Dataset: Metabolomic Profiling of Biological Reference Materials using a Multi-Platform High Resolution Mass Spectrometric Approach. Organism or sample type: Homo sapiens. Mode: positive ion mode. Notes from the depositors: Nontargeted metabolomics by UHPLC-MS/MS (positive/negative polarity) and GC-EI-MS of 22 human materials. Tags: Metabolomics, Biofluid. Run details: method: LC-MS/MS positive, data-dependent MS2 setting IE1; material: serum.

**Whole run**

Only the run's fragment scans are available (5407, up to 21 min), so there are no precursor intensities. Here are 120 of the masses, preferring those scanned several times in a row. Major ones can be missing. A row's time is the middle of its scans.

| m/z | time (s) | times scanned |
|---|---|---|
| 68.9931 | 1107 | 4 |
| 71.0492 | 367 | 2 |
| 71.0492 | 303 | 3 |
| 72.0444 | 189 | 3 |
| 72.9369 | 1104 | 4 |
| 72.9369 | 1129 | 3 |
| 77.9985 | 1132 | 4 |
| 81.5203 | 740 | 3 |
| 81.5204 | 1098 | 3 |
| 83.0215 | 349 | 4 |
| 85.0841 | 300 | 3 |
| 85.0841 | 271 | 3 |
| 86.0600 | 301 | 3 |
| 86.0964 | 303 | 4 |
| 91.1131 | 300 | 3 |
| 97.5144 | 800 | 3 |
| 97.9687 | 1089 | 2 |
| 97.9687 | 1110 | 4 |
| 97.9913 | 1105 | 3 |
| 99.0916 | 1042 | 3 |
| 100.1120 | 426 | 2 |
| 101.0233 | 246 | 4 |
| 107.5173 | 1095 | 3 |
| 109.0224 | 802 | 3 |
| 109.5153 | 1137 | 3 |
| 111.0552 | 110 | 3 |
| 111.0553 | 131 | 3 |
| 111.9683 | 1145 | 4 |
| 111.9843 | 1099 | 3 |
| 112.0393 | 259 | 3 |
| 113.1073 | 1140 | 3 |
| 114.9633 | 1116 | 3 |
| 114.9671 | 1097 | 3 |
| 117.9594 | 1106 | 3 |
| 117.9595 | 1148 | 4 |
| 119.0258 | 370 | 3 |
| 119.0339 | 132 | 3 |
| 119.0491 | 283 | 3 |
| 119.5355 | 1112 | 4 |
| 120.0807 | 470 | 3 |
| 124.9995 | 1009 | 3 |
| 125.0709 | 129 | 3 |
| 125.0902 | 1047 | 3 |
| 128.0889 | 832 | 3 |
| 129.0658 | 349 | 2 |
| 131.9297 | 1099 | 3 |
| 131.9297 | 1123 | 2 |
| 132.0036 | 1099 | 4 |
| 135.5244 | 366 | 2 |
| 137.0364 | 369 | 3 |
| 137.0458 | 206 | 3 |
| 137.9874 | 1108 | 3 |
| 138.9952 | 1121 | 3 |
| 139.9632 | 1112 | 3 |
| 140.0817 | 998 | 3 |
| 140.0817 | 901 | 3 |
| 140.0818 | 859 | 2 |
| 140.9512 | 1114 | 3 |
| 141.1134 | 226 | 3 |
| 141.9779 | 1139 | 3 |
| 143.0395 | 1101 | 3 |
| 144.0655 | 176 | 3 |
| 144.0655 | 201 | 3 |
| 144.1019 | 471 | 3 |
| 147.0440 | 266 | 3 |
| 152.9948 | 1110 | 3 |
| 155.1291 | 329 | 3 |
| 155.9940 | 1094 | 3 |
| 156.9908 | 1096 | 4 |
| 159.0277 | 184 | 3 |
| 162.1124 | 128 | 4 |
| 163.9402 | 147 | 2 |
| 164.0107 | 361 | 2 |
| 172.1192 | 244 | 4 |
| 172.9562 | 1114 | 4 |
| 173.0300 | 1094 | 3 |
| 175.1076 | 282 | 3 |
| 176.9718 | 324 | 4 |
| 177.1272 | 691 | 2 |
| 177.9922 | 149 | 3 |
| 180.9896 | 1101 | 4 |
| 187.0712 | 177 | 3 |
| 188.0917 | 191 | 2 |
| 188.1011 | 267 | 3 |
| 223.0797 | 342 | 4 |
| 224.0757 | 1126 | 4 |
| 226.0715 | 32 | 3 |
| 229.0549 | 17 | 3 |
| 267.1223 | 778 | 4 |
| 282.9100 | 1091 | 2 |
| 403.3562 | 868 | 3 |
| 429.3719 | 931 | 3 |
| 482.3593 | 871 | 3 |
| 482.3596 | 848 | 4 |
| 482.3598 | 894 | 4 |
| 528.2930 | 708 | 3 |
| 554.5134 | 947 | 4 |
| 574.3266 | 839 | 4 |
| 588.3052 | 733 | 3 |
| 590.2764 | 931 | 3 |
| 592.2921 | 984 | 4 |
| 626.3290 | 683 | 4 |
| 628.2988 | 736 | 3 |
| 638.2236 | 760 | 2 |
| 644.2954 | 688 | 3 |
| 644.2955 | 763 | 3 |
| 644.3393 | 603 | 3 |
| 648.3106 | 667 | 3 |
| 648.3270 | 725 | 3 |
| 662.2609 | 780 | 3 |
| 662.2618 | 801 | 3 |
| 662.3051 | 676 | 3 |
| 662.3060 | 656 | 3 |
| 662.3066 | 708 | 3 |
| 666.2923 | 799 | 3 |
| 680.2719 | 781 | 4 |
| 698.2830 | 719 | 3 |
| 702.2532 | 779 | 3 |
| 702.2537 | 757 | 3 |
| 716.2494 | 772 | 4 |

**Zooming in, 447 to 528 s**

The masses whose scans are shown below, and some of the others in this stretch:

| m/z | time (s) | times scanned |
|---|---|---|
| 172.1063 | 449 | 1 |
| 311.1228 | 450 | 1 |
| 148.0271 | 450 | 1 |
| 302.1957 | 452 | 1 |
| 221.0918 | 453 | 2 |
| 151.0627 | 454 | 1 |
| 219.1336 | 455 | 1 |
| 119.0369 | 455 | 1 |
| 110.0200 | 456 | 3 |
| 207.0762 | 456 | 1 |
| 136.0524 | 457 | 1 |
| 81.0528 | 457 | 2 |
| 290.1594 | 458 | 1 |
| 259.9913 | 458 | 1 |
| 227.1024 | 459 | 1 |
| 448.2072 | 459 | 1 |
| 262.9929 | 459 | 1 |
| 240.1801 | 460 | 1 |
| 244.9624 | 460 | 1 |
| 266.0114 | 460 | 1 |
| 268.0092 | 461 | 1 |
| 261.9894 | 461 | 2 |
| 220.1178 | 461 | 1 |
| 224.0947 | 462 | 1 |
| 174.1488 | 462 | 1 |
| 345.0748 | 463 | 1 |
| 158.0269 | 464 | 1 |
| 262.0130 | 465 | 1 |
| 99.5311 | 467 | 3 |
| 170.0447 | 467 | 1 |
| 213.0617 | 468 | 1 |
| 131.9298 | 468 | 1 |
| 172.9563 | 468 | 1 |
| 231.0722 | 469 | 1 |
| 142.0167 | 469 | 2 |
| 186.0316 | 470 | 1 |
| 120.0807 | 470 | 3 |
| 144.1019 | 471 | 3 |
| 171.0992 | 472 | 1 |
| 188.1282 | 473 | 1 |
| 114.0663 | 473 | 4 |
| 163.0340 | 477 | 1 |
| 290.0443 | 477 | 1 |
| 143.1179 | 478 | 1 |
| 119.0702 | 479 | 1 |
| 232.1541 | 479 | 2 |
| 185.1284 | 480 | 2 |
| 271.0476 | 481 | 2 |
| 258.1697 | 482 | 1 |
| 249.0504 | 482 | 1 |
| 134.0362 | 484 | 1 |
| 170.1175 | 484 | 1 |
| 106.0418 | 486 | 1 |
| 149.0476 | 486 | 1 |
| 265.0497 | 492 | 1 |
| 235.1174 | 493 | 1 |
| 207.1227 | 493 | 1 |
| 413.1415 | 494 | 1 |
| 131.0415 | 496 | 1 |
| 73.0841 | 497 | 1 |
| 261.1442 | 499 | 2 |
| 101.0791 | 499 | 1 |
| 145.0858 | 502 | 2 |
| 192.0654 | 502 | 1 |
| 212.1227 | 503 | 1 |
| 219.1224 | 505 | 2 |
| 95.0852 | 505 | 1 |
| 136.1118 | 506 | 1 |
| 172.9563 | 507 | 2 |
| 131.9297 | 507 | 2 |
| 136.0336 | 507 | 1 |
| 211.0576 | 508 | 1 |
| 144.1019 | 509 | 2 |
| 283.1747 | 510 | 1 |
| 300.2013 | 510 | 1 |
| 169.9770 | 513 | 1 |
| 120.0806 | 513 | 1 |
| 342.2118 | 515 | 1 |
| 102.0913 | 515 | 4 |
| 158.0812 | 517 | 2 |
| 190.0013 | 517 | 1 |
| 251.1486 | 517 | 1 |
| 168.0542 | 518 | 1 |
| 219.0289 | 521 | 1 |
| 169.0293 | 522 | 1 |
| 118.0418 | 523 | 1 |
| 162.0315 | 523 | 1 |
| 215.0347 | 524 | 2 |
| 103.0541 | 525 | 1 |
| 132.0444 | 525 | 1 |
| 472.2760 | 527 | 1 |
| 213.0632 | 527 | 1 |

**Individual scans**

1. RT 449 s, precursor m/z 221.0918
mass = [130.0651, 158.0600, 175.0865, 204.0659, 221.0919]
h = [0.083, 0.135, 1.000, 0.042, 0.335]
C11H13N2O3+; most likely C11H12N2O3 as [M+H]+. No structure assigned. (p = 0.97). Likely class: Indoles and derivatives.
Fragment ions:
- 221.0919 precursor
- 204.0659 C11H10NO3+ loss of NH3
- 175.0865 C10H11N2O+ loss of CH2O2
- 158.0600 C10H8NO+ loss of CH5NO2
- 130.0651 C9H8N+ loss of C2H5NO3
Possible structures for C11H12N2O3 [M+H]+ (probability):
- Oxindolylalanine, NC(CC1C(=O)Nc2ccccc21)C(=O)O 59%
- O=C(O)C1CC2c3ccccc3NOC2N1 4%
- 2-(3-amino-2-oxo-3,4-dihydro-1H-quinolin-4-yl)acetic acid, NC1C(=O)Nc2ccccc2C1CC(=O)O 4%
- O=C(O)C1CC2(O)c3ccccc3NC2N1 3%
- none of these 30%

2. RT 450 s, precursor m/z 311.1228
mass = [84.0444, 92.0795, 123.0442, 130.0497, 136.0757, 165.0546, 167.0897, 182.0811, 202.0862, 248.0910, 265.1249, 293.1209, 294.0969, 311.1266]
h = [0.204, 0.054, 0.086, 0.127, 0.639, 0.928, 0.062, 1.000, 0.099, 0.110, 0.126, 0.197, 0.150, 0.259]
C14H18N2O6, seen as [M+H]+. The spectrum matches Glutamyltyrosine, NC(CCC(O)=NC(Cc1ccc(O)cc1)C(=O)O)C(=O)O (MSI level 2). No standard was run, so an isomer is possible. (Organic acids and derivatives / Carboxylic acids and derivatives).
Fragment ions:
- 311.1266 precursor
- 294.0969 C14H16NO6+ loss of NH3
- 248.0910 C13H14NO4+ loss of CH5NO2
- 202.0862 C12H12NO2+
- 182.0811 C9H12NO3+
- 165.0546 C9H9O3+
- 136.0757 C8H10NO+ tyrosine immonium
- 130.0497 C5H8NO3+
- 123.0442 C7H7O2+
- 84.0444 C4H6NO+

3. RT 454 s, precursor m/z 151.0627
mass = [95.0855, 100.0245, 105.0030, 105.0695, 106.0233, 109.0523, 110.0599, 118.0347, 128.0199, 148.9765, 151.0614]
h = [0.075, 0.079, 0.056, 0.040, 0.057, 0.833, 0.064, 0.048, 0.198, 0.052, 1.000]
Mass differences fit C2H2O to 109.0523. By mass alone: 110.0599 C6H8NO+.

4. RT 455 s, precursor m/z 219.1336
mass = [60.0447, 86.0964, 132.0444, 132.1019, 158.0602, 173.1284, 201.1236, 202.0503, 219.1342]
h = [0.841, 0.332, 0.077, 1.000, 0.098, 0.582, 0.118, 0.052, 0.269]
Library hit: Serylleucine; C9H18N2O4; [M+H]+; CC(C)CC(NC(=O)C(N)CO)C(=O)O. Stereochemistry is not determined. Class: Organic acids and derivatives / Carboxylic acids and derivatives.
Fragment ions:
- 219.1342 precursor
- 201.1236 C9H17N2O3+ loss of H2O
- 173.1284 C8H17N2O2+ loss of CH2O2
- 132.1019 C6H14NO2+ loss of C3H5NO2
- 86.0964 C5H12N+
- 60.0447 C2H6NO+

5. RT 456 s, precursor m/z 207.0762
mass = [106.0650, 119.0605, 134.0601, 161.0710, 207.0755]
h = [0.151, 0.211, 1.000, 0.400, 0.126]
C10H11N2O3+; most likely C10H10N2O3 as [M+H]+. No structure assigned. (p = 0.87).
Fragment ions:
- 207.0755 precursor
- 161.0710 C9H9N2O+ loss of CH2O2
- 134.0601 C8H8NO+ loss of C2H3NO2
- 119.0605 C7H7N2+ loss of C3H4O3
- 106.0650 C7H8N+
Possible structures for C10H10N2O3 [M+H]+ (probability):
- 2-amino-3-(2,1-benzoxazol-3-yl)propanoic acid, NC(Cc1onc2ccccc12)C(=O)O 50%
- none of these 50%

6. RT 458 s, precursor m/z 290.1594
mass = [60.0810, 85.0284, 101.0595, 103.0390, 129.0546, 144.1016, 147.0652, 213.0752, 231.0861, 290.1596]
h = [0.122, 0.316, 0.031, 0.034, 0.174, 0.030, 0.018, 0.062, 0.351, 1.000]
CAR 6:1;O2, C13H23NO6, [M+H]+; acylcarnitine by its class-specific fragments. Only the carbons, unsaturation and extra oxygens of the chain are known.
Fragment ions:
- 290.1596 precursor
- 231.0861 C10H15O6+ loss of C3H9N
- 213.0752 C10H13O5+
- 147.0652 C6H11O4+
- 144.1016 C7H14NO2+
- 129.0546 C6H9O3+
- 103.0390 C4H7O3+
- 101.0595 C5H9O2+
- 85.0284 C4H5O2+
- 60.0810 C3H10N+

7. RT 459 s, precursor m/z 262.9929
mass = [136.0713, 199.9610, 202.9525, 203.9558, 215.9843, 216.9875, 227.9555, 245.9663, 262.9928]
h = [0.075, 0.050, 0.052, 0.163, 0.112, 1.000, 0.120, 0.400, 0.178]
Likely inorganic or metal-containing ion. (p = 0.80)

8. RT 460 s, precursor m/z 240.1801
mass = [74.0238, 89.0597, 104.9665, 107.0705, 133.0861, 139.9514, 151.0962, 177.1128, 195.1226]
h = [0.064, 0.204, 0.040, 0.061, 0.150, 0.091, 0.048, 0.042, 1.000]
[M+NH4]+ of C10H22O5, probably 3,6,9,12-Tetraoxatetradecan-1-ol, CCOCCOCCOCCOCCO. (p = 0.72). Likely class: Organooxygen compounds.
Fragment ions:
- 195.1226 C8H19O5+ loss of C2H7N
- 177.1128 C8H17O4+
- 151.0962 C6H15O4+ loss of C4H11NO
- 107.0705 C4H11O3+
- 89.0597 C4H9O2+
Possible structures for C10H22O5 [M+NH4]+ (probability):
- 3,6,9,12-Tetraoxatetradecan-1-ol, CCOCCOCCOCCOCCO 72%
- none of these 28%

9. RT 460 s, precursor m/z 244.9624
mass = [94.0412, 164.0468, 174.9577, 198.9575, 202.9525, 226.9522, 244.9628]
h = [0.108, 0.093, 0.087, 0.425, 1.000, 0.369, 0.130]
Likely inorganic or metal-containing ion. (p = 0.80)

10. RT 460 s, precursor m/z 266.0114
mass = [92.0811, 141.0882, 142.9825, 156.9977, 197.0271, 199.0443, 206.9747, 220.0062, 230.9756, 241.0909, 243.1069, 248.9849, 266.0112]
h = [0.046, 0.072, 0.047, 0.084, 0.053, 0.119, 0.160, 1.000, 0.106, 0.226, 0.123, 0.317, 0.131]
Ranked ion formulas (unconfirmed): C11H8NO5S+, score 0.80. The first would be C11H7NO5S as [M+H]+. Mass differences fit NH3 to 248.9849, H2O + NH3 to 230.9756, CH2O2 to 220.0062.

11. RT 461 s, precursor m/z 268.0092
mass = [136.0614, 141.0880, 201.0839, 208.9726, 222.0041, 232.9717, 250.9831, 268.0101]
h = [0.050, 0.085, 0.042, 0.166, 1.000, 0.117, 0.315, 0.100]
Ranked ion formulas (unconfirmed): C11H10NO3S2+, score 0.69. The first would be C11H9NO3S2 as [M+H]+. Assuming C11H10NO3S2+: fragments: 250.9831 C11H7O3S2+, 222.0041 C10H8NOS2+, 208.9726 C9H5O2S2+. Mass differences fit NH3 to 250.9831, H2O + NH3 to 232.9717, CH2O2 to 222.0041.

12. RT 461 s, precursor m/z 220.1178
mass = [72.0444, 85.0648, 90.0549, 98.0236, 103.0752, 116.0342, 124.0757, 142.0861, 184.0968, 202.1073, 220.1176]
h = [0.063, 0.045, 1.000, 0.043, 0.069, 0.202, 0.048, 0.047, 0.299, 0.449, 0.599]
C9H17NO5, seen as [M+H]+. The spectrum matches pantothenic acid, O=C(O)CCNC(=O)C(O)C(C)(C)CO (MSI level 2). Class: Organooxygen compounds.
Fragment ions:
- 220.1176 precursor
- 202.1073 C9H16NO4+ loss of H2O
- 184.0968 C9H14NO3+ loss of 2 H2O
- 142.0861 C7H12NO2+ loss of C2H6O3
- 124.0757 C7H10NO+
- 116.0342 C4H6NO3+
- 103.0752 C5H11O2+
- 98.0236 C4H4NO2+
- 90.0549 C3H8NO2+
- 85.0648 C5H9O+
- 72.0444 C3H6NO+

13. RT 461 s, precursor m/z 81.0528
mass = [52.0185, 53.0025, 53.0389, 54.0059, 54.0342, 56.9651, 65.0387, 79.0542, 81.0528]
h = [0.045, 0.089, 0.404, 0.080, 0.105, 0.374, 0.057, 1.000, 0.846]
Unknown.

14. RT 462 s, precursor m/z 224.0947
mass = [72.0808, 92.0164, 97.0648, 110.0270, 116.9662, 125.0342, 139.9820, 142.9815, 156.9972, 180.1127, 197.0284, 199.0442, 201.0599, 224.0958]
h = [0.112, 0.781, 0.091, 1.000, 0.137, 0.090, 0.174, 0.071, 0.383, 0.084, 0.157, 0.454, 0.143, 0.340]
By mass alone: 72.0808 C4H10N+.

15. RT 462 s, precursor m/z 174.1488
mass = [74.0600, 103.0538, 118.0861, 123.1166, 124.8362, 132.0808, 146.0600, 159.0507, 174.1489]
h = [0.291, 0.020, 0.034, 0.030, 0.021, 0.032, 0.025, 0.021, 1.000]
[M+H]+ of C9H19NO2; best candidate, uncertain: CC1(C)CC(O)CC(C)(C)N1O. (p = 0.59). Likely class: Piperidines.
Fragment ions:
- 174.1489 precursor
- 118.0861 C5H12NO2+ loss of C4H8
- 74.0600 C3H8NO+
Possible structures for C9H19NO2 [M+H]+ (probability):
- CC1(C)CC(O)CC(C)(C)N1O 59%
- (1-hydroxy-2,2,5,5-tetramethylpyrrolidin-3-yl)methanol, CC1(C)CC(CO)C(C)(C)N1O 7%
- 1-hydroxy-4-methoxy-2,2,6-trimethylpiperidine, COC1CC(C)N(O)C(C)(C)C1 5%
- none of these 29%

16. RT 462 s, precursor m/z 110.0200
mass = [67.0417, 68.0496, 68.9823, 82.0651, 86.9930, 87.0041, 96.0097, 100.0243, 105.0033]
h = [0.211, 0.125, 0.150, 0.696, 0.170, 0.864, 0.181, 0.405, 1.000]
Likely inorganic or metal-containing ion. A better scan would help confirm this. (p = 0.90)

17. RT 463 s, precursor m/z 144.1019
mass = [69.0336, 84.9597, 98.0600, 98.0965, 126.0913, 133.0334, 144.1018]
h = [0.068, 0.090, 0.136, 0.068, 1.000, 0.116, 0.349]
Ion formula C7H14NO2+; adduct and structure open. (p = 1.00).
Fragment ions:
- 144.1018 precursor
- 126.0913 C7H12NO+ loss of H2O
- 98.0965 C6H12N+ loss of CH2O2
- 98.0600 C5H8NO+ loss of C2H6O
- 69.0336 C4H5O+ loss of C3H9NO

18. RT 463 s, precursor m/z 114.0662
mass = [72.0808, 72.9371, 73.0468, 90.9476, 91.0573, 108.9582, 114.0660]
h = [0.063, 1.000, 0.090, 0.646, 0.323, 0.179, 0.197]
Ion formula probably C4H8N3O+. The call may need more than this one scan. Some main peaks are unassigned, so the spectrum may be mixed.

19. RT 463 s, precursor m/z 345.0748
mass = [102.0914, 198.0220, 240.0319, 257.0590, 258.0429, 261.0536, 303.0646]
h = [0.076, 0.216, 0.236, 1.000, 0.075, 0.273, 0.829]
Ranked ion formulas (unconfirmed): C13H17N2O7S+, score 0.88. The first would be C13H16N2O7S as [M+H]+. Assuming C13H17N2O7S+: fragment formulas: 303.0646 C11H15N2O6S+, 261.0536 C9H13N2O5S+, 258.0429 C10H12NO5S+, 257.0590 C10H13N2O4S+, 240.0319 C10H10NO4S+, 198.0220 C8H8NO3S+, 102.0914 C5H12NO+. Mass differences fit C2H2O to 303.0646.

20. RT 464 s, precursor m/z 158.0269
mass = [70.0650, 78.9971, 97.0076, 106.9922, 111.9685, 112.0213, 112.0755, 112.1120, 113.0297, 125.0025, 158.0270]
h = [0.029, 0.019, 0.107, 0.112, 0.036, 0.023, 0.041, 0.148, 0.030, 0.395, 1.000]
Ion formula C6H8NO2S+; adduct and structure open. This ion alone may not settle the call.

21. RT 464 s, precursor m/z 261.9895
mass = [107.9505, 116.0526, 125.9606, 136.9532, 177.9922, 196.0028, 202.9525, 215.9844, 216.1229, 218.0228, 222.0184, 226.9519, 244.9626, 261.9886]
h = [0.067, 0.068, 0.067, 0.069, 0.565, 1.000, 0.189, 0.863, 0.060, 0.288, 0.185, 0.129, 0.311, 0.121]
Mass differences fit NH3 to 244.9626, H2O + NH3 to 226.9519, CH2O2 to 215.9844.

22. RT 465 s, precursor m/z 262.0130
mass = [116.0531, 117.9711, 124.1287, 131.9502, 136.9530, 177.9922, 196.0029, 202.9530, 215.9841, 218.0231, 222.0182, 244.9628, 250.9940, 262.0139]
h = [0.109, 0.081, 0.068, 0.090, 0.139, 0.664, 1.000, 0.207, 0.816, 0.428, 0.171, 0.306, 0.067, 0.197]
Ranked ion formulas (unconfirmed): C7H8N3O6S+, score 0.09. Mass differences fit CO2 to 218.0231.

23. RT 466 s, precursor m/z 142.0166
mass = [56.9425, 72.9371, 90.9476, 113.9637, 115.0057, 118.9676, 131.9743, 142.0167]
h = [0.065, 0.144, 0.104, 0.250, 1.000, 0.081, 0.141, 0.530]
Ion formula probably C5H5ClN3+. (p = 0.60).
Fragment ions:
- 142.0167 precursor
- 115.0057 C4H4ClN2+ loss of HCN
Possible structures for C5H4ClN3 [M+H]+ (probability):
- 2-(4-chloropyrazol-1-yl)acetonitrile, N#CCn1cc(Cl)cn1 13%
- N#CCc1[nH]cnc1Cl (in silico) 6%
- none of these 81%

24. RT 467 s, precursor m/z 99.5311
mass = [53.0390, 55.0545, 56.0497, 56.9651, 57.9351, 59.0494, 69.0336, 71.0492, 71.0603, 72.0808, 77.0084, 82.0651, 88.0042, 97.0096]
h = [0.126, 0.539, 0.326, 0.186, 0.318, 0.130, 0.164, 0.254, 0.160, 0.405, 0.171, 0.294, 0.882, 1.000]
Unknown.

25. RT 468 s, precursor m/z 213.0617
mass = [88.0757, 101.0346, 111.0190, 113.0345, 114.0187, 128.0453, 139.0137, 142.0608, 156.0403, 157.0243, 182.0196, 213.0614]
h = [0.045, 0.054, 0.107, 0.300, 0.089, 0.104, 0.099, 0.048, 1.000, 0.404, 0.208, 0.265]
Ion formula C7H9N4O4+; adduct and structure open. (p = 0.99).
Fragment ions:
- 213.0614 precursor
- 182.0196 C6H4N3O4+ loss of CH5N
- 157.0243 C5H5N2O4+ loss of C2H4N2
- 156.0403 C5H6N3O3+ loss of C2H3NO
- 142.0608 C5H8N3O2+ loss of C2HNO2
- 139.0137 C5H3N2O3+ loss of C2H6N2O
- 128.0453 C4H6N3O2+ loss of C3H3NO2
- 114.0187 C4H4NO3+ loss of C3H5N3O
- 113.0345 C4H5N2O2+
- 111.0190 C4H3N2O2+
- 101.0346 C3H5N2O2+

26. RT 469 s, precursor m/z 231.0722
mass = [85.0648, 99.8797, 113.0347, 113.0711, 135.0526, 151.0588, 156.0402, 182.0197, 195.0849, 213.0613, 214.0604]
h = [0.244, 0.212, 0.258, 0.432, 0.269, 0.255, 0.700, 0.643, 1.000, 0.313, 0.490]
Ion formula C7H11N4O5+; adduct and structure open. This ion alone may not settle the call. (p = 0.96).
Fragment ions:
- 213.0613 C7H9N4O4+ loss of H2O
- 182.0197 C6H4N3O4+
- 156.0402 C5H6N3O3+ loss of C2H5NO2
- 113.0711 C5H9N2O+
- 113.0347 C4H5N2O2+
- 85.0648 C5H9O+

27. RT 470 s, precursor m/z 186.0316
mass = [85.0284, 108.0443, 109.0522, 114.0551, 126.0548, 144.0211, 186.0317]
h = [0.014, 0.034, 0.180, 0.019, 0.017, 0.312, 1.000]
C8H9ClNO2+; most likely C8H8ClNO2 as [M+H]+. No structure assigned. (p = 0.98).
Fragment ions:
- 186.0317 precursor
- 144.0211 C6H7ClNO+ loss of C2H2O
- 126.0548 C6H8NO2+ loss of C2HCl
- 114.0551 C5H8NO2+ loss of C3HCl
- 109.0522 C6H7NO+•
- 108.0443 C6H6NO+ loss of C2H3ClO
- 85.0284 C4H5O2+
Possible structures for C8H8ClNO2 [M+H]+ (probability):
- N-(3-chloro-4-hydroxyphenyl)acetamide, CC(=O)Nc1ccc(O)c(Cl)c1 26%
- none of these 74%

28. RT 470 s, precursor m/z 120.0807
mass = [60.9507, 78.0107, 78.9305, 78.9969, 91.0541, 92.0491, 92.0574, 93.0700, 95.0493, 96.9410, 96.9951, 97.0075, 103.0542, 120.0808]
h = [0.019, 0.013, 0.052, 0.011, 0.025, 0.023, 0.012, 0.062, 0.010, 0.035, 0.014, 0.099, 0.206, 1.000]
Ion formula C8H10N+; adduct and structure open. (p = 1.00).
Fragment ions:
- 120.0808 precursor
- 103.0542 C8H7+ loss of NH3
- 93.0700 C7H9+ loss of HCN
- 92.0491 C6H6N+ loss of C2H4
- 91.0541 C7H7+ loss of CH3N

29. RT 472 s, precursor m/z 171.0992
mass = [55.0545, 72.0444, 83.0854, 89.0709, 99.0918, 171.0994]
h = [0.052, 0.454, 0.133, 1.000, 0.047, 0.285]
Unknown.

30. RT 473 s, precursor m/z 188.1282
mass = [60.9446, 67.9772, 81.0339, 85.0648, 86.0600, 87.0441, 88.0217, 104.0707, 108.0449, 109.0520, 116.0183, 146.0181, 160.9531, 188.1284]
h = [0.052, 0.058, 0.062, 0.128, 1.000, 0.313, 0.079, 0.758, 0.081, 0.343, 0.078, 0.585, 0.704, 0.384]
Ion formula probably C9H18NO3+. A better scan would help confirm this. (p = 0.78).
Fragment ions:
- 188.1284 precursor
- 109.0520 C6H7NO+•
- 108.0449 C6H6NO+
- 104.0707 C4H10NO2+ loss of C5H8O
- 87.0441 C4H7O2+
- 86.0600 C4H8NO+
- 85.0648 C5H9O+
- 81.0339 C5H5O+

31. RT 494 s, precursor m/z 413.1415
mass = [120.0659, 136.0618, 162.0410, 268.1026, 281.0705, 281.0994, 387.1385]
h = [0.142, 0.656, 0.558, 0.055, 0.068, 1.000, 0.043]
[M+H]+ of C15H20N6O8, probably N6-Threonylcarbamoyladenosine, CC(O)C(NC(=O)Nc1ncnc2c1ncn2C1OC(CO)C(O)C1O)C(=O)O. (p = 0.75). Likely class: Purine nucleosides.
Fragment ions:
- 281.0994 C10H13N6O4+
- 268.1026 C9H18NO8+
- 162.0410 C6H4N5O+
- 136.0618 C5H6N5+ protonated adenine
- 120.0659 C4H10NO3+
Possible structures for C15H20N6O8 [M+H]+ (probability):
- N6-Threonylcarbamoyladenosine, CC(O)C(NC(=O)Nc1ncnc2c1ncn2C1OC(CO)C(O)C1O)C(=O)O 75%
- none of these 25%

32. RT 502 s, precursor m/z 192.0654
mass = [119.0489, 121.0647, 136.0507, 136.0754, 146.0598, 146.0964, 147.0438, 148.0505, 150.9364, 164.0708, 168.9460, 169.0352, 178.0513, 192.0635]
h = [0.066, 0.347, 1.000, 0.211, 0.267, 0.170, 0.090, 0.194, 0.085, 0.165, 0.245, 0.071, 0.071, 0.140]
Ion formula probably C10H10NO3+.

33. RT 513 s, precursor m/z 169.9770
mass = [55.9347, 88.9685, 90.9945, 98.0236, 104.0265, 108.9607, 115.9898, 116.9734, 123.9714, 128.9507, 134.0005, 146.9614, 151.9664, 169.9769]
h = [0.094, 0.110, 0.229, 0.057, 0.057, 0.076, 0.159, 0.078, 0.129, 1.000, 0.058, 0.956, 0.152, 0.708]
Probably not a sample metabolite as such: iron adduct ion, FeC4H6N2O2+. (p = 0.95)

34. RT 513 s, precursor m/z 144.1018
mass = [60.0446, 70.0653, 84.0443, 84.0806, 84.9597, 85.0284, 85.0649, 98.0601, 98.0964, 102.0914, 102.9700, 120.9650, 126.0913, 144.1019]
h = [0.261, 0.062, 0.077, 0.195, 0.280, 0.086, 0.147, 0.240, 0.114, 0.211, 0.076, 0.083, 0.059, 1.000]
Ion formula C7H14NO2+; adduct and structure open. (p = 0.98).
Fragment ions:
- 144.1019 precursor
- 126.0913 C7H12NO+ loss of H2O
- 102.0914 C5H12NO+ loss of C2H2O
- 98.0964 C6H12N+ loss of CH2O2
- 98.0601 C5H8NO+ loss of C2H6O
- 85.0649 C5H9O+ loss of C2H5NO
- 85.0284 C4H5O2+ loss of C3H9N
- 84.0806 C5H10N+ loss of C2H4O2
- 84.0443 C4H6NO+ loss of C3H8O
- 70.0653 C4H8N+ loss of C3H6O2
- 60.0446 C2H6NO+ loss of C5H8O

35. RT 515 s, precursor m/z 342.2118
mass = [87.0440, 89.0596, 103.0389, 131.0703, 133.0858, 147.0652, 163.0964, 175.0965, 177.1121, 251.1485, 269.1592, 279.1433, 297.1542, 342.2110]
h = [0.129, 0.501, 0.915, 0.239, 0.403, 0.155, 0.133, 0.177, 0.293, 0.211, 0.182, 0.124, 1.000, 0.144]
[M+NH4]+ of C14H28O8; a weak lead is CCOC(=O)COCCOCCOCCOCCOCCO or something close to it. (p = 0.51).
Fragment ions:
- 342.2110 precursor
- 297.1542 C12H25O8+ loss of C2H7N
- 279.1433 C12H23O7+
- 269.1592 C11H25O7+ loss of C3H7NO
- 251.1485 C11H23O6+ loss of C3H9NO2
- 177.1121 C8H17O4+
- 175.0965 C8H15O4+
- 163.0964 C7H15O4+
- 147.0652 C6H11O4+
- 133.0858 C6H13O3+
- 131.0703 C6H11O3+
- 103.0389 C4H7O3+
- 89.0596 C4H9O2+
- 87.0440 C4H7O2+
Possible structures for C14H28O8 [M+NH4]+ (probability):
- CCOC(=O)COCCOCCOCCOCCOCCO 42%
- none of these 58%

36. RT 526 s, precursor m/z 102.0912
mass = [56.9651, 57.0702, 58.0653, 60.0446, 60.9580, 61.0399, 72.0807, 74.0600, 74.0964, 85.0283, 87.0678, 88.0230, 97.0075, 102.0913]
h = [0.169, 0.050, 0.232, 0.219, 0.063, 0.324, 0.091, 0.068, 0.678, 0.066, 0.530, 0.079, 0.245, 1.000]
Ion formula C5H12NO+; adduct and structure open. (p = 0.98).
Fragment ions:
- 102.0913 precursor
- 74.0964 C4H12N+ loss of CO
- 74.0600 C3H8NO+ loss of C2H4
- 72.0807 C4H10N+ loss of CH2O
- 60.0446 C2H6NO+ loss of C3H6
- 58.0653 C3H8N+ loss of C2H4O
- 57.0702 C4H9+ loss of CH3NO

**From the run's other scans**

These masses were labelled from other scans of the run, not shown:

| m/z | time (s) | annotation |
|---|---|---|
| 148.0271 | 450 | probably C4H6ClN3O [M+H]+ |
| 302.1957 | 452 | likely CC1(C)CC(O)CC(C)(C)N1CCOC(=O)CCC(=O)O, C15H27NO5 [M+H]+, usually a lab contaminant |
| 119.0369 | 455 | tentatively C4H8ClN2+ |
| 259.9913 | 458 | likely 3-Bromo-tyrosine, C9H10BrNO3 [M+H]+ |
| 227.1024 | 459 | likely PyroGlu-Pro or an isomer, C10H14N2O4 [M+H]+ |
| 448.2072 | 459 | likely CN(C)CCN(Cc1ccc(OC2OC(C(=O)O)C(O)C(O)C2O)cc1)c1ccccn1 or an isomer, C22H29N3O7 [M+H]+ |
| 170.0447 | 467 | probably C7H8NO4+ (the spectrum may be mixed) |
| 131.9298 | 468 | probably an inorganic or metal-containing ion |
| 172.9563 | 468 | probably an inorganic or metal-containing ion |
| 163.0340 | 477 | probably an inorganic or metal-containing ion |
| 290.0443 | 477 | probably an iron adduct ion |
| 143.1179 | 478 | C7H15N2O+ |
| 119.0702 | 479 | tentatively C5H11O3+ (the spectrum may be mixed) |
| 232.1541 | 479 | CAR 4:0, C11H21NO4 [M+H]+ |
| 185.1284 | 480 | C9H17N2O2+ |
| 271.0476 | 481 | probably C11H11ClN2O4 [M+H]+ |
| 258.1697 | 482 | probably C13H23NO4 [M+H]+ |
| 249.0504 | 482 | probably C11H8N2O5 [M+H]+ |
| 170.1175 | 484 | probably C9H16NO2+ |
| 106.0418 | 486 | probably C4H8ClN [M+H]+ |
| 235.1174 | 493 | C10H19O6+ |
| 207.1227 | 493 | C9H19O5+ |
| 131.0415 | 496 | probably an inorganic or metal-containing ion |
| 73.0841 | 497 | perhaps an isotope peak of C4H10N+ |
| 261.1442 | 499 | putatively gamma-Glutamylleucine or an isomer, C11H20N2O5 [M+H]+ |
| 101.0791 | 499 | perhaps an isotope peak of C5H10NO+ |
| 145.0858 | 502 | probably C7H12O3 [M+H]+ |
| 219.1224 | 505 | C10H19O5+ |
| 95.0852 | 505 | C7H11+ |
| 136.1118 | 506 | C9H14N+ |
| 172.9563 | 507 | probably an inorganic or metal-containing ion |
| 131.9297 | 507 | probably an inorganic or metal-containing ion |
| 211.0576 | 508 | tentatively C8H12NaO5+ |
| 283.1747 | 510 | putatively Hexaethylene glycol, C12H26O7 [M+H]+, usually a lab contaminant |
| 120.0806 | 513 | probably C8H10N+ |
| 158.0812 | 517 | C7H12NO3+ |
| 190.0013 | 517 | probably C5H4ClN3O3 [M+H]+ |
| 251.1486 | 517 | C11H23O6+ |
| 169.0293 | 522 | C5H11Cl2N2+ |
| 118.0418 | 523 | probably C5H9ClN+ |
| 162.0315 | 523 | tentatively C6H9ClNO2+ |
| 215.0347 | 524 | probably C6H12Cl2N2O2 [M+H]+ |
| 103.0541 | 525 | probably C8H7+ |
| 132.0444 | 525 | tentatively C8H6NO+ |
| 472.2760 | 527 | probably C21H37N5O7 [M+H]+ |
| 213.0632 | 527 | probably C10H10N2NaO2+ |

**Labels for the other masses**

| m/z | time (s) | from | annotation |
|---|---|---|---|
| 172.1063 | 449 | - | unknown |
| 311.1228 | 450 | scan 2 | putatively Glutamyltyrosine, C14H18N2O6 [M+H]+ |
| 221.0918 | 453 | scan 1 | probably C11H12N2O3 [M+H]+ |
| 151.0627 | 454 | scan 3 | unknown |
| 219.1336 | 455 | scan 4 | putatively Serylleucine or an isomer, C9H18N2O4 [M+H]+ |
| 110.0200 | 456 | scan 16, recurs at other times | probably an inorganic or metal-containing ion (perhaps background, or a peak's tail) |
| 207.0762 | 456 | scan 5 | probably C10H10N2O3 [M+H]+ |
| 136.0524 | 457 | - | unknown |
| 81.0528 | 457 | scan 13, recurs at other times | unknown (perhaps background, or a peak's tail) |
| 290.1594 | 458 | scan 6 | CAR 6:1;O2, C13H23NO6 [M+H]+ |
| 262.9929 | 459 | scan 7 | probably an inorganic or metal-containing ion |
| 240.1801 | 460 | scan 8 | likely 3,6,9,12-Tetraoxatetradecan-1-ol, C10H22O5 [M+NH4]+, usually a lab contaminant |
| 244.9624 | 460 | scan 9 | probably an inorganic or metal-containing ion |
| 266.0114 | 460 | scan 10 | unknown |
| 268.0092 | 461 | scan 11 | unknown |
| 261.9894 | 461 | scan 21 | unknown |
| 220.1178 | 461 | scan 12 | putatively pantothenic acid, C9H17NO5 [M+H]+ |
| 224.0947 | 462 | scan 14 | unknown |
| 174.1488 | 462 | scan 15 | tentatively CC1(C)CC(O)CC(C)(C)N1O, C9H19NO2 [M+H]+ |
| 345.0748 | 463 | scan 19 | unknown |
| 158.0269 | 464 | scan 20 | probably C6H8NO2S+ |
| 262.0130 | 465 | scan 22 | unknown |
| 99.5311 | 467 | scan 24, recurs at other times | unknown (perhaps background, or a peak's tail) |
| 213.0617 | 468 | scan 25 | C7H9N4O4+ |
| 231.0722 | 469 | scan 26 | probably C7H11N4O5+ |
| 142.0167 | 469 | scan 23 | tentatively C5H5ClN3+ |
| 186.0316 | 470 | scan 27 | probably C8H8ClNO2 [M+H]+ |
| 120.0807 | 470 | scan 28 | C8H10N+ |
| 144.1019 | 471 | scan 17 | C7H14NO2+ |
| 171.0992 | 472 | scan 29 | unknown |
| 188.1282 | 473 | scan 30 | tentatively C9H18NO3+ |
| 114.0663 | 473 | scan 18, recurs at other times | tentatively C4H8N3O+ (the spectrum may be mixed) (perhaps background, or a peak's tail) |
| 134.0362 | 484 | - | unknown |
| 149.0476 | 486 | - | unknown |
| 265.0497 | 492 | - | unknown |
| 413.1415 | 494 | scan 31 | likely N6-Threonylcarbamoyladenosine, C15H20N6O8 [M+H]+ |
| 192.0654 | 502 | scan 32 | tentatively C10H10NO3+ |
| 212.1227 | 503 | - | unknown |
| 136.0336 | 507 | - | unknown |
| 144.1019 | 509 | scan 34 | C7H14NO2+ |
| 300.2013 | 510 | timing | probably [M+NH4]+ of the molecule that gives 283.1747 (putatively Hexaethylene glycol), usually a lab contaminant |
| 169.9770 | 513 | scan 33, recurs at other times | probably an iron adduct ion (perhaps background, or a peak's tail) |
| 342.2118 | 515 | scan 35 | tentatively CCOC(=O)COCCOCCOCCOCCOCCO or an isomer, C14H28O8 [M+NH4]+, usually a lab contaminant |
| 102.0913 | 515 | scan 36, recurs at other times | C5H12NO+ (perhaps background, or a peak's tail) |
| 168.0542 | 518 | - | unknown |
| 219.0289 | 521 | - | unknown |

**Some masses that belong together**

- At 510 s, 2 masses probably come from one molecule, putatively Hexaethylene glycol (C12H26O7), usually a lab contaminant: 283.1747 [M+H]+ and 300.2013 [M+NH4]+.